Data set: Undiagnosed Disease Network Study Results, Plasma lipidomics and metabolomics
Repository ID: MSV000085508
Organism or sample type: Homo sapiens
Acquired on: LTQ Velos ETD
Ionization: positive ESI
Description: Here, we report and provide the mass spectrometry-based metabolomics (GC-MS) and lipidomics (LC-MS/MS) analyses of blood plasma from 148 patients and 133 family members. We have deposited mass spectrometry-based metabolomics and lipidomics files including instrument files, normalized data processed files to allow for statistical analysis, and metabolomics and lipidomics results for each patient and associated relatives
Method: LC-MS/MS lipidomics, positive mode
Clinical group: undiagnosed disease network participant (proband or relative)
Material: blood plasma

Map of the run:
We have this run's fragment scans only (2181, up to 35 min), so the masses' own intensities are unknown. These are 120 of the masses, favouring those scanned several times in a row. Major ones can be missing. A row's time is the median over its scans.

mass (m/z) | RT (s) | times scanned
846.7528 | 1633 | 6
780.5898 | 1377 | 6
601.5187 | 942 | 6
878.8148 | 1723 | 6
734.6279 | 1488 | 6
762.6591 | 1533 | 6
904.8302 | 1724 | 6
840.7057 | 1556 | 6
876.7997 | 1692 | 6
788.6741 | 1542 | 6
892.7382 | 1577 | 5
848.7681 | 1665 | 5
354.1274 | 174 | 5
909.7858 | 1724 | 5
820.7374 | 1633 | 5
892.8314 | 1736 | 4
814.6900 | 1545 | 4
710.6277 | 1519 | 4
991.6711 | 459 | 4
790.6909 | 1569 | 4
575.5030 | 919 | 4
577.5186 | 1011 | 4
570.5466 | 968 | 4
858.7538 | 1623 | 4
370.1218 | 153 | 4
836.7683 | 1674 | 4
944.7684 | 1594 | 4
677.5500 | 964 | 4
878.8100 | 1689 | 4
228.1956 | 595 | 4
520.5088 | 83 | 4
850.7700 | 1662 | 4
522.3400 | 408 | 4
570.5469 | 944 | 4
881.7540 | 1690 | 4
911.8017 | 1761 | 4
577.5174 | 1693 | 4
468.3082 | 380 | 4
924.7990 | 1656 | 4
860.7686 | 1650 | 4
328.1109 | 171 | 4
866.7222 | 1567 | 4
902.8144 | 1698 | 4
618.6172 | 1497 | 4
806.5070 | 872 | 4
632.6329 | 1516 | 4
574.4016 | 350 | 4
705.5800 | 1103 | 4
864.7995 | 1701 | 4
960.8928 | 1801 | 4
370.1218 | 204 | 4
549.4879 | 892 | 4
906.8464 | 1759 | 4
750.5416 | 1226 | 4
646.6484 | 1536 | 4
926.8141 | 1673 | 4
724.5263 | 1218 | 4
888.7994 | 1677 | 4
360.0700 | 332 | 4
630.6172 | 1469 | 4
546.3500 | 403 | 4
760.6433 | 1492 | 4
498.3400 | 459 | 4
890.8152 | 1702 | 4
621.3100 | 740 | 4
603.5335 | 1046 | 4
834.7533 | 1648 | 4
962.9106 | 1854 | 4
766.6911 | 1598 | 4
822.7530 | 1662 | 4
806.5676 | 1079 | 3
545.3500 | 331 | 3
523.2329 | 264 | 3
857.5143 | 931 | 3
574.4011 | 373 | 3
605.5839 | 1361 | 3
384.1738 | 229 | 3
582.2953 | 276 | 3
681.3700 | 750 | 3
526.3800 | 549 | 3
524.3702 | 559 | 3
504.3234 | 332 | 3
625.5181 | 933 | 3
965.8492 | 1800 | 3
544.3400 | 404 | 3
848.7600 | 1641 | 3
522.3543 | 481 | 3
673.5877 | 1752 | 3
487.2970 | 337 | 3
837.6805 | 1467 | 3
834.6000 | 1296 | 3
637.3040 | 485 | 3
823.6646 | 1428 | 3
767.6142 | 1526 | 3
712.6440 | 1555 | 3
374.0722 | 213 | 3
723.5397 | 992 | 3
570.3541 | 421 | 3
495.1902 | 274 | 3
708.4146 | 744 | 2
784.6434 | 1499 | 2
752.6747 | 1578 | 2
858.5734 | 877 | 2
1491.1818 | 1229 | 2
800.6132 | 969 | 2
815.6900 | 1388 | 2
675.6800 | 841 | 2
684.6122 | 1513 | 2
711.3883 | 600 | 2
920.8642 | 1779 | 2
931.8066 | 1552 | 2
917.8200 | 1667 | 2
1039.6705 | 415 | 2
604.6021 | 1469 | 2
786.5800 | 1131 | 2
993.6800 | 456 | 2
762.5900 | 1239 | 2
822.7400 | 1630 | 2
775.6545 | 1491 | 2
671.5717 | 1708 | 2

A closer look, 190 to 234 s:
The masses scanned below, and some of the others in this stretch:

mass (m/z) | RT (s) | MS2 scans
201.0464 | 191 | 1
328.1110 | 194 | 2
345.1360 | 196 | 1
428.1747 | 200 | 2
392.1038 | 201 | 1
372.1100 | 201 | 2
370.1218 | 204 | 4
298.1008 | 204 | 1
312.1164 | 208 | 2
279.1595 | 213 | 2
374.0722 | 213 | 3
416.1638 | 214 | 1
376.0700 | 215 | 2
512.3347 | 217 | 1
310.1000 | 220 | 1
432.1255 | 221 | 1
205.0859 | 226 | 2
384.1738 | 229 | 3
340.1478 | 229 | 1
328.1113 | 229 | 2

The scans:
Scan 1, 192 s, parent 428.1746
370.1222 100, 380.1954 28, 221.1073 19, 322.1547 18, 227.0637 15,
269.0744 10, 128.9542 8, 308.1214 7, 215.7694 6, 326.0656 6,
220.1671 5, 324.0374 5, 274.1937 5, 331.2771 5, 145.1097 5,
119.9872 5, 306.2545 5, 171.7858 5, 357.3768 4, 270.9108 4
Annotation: No confident match or formula.

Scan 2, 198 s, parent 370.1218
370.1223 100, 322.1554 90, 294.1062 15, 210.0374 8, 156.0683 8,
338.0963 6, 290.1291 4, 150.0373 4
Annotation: Candidate ion formulas, none certain: C19H20N3O3S+ 0.85. The first would be C19H19N3O3S as [M+H]+. If C19H20N3O3S+: peaks explained: 338.0963 C18H16N3O2S+, 322.1554 C19H20N3O2+, 294.1062 C17H16N3S+, 290.1291 C18H16N3O+, 210.0374 C13H8NS+, 150.0373 C8H8NS+.

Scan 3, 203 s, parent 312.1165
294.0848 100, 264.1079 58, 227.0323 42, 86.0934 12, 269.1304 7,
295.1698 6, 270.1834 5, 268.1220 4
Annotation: Ion formula probably C17H18N3OS+. Another ion of the same compound would help confirm this.

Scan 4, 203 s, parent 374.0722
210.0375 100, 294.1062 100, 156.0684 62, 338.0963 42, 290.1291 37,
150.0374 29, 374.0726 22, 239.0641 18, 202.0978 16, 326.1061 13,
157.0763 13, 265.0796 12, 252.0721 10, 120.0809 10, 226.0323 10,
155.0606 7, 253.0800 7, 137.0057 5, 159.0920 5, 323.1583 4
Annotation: Precursor loses HCl to 338.0963. Candidate ion formulas, none certain: C18H17ClN3O2S+ 0.55; C16H18FKN3O2S+ 0.44. The first would be C18H16ClN3O2S as [M+H]+. If C18H17ClN3O2S+: assigned ions: 338.0963 C18H16N3O2S+, 326.1061 C18H17ClN3O+, 294.1062 C17H16N3S+, 290.1291 C18H16N3O+, 265.0796 C16H13N2S+, 253.0800 C15H13N2S+, 239.0641 C14H11N2S+, 226.0323 C13H8NOS+, 210.0375 C13H8NS+, 202.0978 C11H12N3O+, 159.0920 C10H11N2+, 157.0763 C10H9N2+, 155.0606 C10H7N2+, 150.0374 C8H8NS+, 137.0057 C7H5OS+, 120.0809 C8H10N+.

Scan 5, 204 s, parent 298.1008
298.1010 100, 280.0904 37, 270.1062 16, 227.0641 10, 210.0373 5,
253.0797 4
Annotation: Ion formula probably C16H16N3OS+. Estimated probability 0.85.
Annotated peaks: 210.0373 C13H8NS+ (C3H8N2O lost); 227.0641 C13H11N2S+ (C3H5NO lost); 253.0797 C15H13N2S+ (CH3NO lost); 270.1062 C15H16N3S+ (CO lost); 280.0904 C16H14N3S+ (H2O lost); 298.1010 C16H16N3OS+ precursor

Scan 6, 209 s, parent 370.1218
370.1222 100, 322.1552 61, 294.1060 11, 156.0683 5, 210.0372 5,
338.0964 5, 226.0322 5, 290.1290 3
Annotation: Candidate ion formulas, none certain: C19H20N3O3S+ 0.87. The first would be C19H19N3O3S as [M+H]+. If C19H20N3O3S+: fragment formulas: 338.0964 C18H16N3O2S+, 322.1552 C19H20N3O2+, 294.1060 C17H16N3S+, 290.1290 C18H16N3O+, 226.0322 C13H8NOS+, 210.0372 C13H8NS+.

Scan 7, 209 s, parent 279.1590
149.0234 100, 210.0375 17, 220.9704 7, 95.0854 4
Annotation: Ion C16H23O4+, likely [M+H]+ of C16H22O4; structure open. Estimated probability 0.93.
Annotated peaks: 95.0854 C7H11+; 149.0234 C8H5O3+

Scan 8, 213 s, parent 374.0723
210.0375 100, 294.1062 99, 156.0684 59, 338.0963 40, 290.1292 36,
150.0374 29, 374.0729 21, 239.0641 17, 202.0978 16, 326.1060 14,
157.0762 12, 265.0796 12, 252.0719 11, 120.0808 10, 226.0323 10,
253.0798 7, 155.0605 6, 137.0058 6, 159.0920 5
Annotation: Candidate ion formulas, none certain: C16H18FKN3O2S+ 0.53; C18H17ClN3O2S+ 0.46. The first would be C16H18FN3O2S as [M+K]+. If C16H18FKN3O2S+: assigned product ions: 326.1060 C16H18FKN3O+, 294.1062 C14H17FN3OS+, 290.1292 C15H17FN3O2+, 120.0808 C8H10N+.

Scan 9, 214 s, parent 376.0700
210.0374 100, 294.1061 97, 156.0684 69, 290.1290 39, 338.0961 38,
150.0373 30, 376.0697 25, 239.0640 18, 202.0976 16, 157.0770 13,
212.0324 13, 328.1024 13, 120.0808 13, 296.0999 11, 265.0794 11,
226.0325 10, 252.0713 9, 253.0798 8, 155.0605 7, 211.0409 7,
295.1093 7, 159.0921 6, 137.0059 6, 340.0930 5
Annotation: Tentatively Cc1c(OCC(F)(F)F)ccnc1CSc1nc2ccccc2[nH]1 (C16H14F3N3OS, [M+Na]+). Another ion of the same compound would help confirm this. Estimated probability 0.53.
Annotated peaks: 120.0808 C8H10N+; 137.0059 C7H5OS+; 150.0373 C8H8NS+; 202.0976 C11H12N3O+; 226.0325 C13H8NOS+; 252.0713 C10H10F3N3Na+; 296.0999 C14H13F3N3O+ (C2HNaS lost); 328.1024 C16H14F3N3Na+ (OS lost); 376.0697 C16H14F3N3NaOS+ precursor

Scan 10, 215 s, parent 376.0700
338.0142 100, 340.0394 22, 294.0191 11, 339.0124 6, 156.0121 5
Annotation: Ion formula C16H14F3N3NaOS+; adduct and structure open. Another ion of the same compound would help confirm this. Some main peaks are unassigned, so the spectrum may be mixed.

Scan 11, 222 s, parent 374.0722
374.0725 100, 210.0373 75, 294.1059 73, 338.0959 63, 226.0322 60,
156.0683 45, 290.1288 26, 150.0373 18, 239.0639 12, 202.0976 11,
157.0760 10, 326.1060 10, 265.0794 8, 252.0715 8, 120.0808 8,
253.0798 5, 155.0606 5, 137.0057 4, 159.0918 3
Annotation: Precursor loses HCl to 338.0959. Candidate ion formulas, none certain: C18H17ClN3O2S+ 0.57. The first would be C18H16ClN3O2S as [M+H]+. If C18H17ClN3O2S+: fragment formulas: 338.0959 C18H16N3O2S+, 326.1060 C18H17ClN3O+, 294.1059 C17H16N3S+, 290.1288 C18H16N3O+, 265.0794 C16H13N2S+, 253.0798 C15H13N2S+, 239.0639 C14H11N2S+, 226.0322 C13H8NOS+, 210.0373 C13H8NS+, 202.0976 C11H12N3O+, 159.0918 C10H11N2+, 157.0760 C10H9N2+, 155.0606 C10H7N2+, 150.0373 C8H8NS+, 137.0057 C7H5OS+, 120.0808 C8H10N+.

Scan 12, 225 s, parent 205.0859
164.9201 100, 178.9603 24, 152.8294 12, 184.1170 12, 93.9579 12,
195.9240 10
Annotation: Ion formula probably C12H13O3+. This scan alone may not settle the call.

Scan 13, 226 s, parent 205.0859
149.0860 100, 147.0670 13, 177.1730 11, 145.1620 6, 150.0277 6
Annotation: Ion formula probably C12H13O3+. This scan alone may not settle the call. Some main peaks are unassigned, so the spectrum may be mixed.

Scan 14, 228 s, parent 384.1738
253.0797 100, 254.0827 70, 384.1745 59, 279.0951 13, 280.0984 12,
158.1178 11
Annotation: [M+H]+ of C21H25N3O2S, probably Quetiapine, OCCOCCN1CCN(C2=Nc3ccccc3Sc3ccccc32)CC1. Estimated probability 0.85.
Annotated peaks: 158.1178 C8H16NO2+; 253.0797 C15H13N2S+; 279.0951 C17H15N2S+; 384.1745 C21H26N3O2S+ precursor
Chance of each structure for C21H25N3O2S [M+H]+: Quetiapine, OCCOCCN1CCN(C2=Nc3ccccc3Sc3ccccc32)CC1 (0.85); none of these (0.15)

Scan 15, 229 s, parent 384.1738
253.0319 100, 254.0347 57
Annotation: [M+H]+ of C21H25N3O2S, probably Quetiapine, OCCOCCN1CCN(C2=Nc3ccccc3Sc3ccccc32)CC1. This scan alone may not settle the call. Estimated probability 0.80.
Annotated peaks: 253.0319 C15H9O2S+
Chance of each structure for C21H25N3O2S [M+H]+: Quetiapine, OCCOCCN1CCN(C2=Nc3ccccc3Sc3ccccc32)CC1 (0.80); none of these (0.20)

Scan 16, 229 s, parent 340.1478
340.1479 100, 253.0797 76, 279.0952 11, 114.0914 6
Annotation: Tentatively Quetiapine Hydroxy Impurity, OCCN1CCN(C2=Nc3ccccc3Sc3ccccc32)CC1 (C19H21N3OS, [M+H]+). Estimated probability 0.69. Likely class: Benzothiazepines.
Annotated peaks: 114.0914 C6H12NO+; 253.0797 C15H13N2S+ (C4H9NO lost); 279.0952 C17H15N2S+ (C2H7NO lost); 340.1479 C19H22N3OS+ precursor
Chance of each structure for C19H21N3OS [M+H]+: Quetiapine Hydroxy Impurity, OCCN1CCN(C2=Nc3ccccc3Sc3ccccc32)CC1 (0.69); [CH2-][S+]1C2=C(C=C=C2)C(N2CCN(CCO)CC2)=Nc2ccccc21 (in silico) (0.03); none of these (0.28)

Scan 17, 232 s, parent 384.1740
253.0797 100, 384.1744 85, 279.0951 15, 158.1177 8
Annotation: Quetiapine, OCCOCCN1CCN(C2=Nc3ccccc3Sc3ccccc32)CC1; C21H25N3O2S, [M+H]+. No standard was run. Estimated probability 0.93.
Annotated peaks: 158.1177 C8H16NO2+; 253.0797 C15H13N2S+; 279.0951 C17H15N2S+; 384.1744 C21H26N3O2S+ precursor
Chance of each structure for C21H25N3O2S [M+H]+: Quetiapine, OCCOCCN1CCN(C2=Nc3ccccc3Sc3ccccc32)CC1 (0.93); none of these (0.07)

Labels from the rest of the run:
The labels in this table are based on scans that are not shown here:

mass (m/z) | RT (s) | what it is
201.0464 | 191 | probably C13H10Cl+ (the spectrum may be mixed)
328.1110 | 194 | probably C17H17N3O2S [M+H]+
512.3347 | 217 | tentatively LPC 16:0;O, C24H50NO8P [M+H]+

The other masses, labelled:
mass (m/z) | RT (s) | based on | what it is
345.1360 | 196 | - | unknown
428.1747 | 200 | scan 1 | unknown
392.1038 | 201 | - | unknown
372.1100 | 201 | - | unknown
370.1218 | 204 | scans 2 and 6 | unknown
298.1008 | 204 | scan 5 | tentatively C16H16N3OS+
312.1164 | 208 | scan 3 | tentatively C17H18N3OS+
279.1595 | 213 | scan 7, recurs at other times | probably C16H22O4 [M+H]+ (perhaps background, or a peak's tail)
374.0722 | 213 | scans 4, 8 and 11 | unknown
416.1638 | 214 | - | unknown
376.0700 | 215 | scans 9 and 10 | tentatively Cc1c(OCC(F)(F)F)ccnc1CSc1nc2ccccc2[nH]1, C16H14F3N3OS [M+Na]+
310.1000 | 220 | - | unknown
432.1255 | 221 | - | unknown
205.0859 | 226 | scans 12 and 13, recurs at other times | tentatively C12H13O3+ (perhaps background, or a peak's tail)
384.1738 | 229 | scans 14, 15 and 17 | likely Quetiapine, C21H25N3O2S [M+H]+
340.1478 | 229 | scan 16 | tentatively Quetiapine Hydroxy Impurity, C19H21N3OS [M+H]+
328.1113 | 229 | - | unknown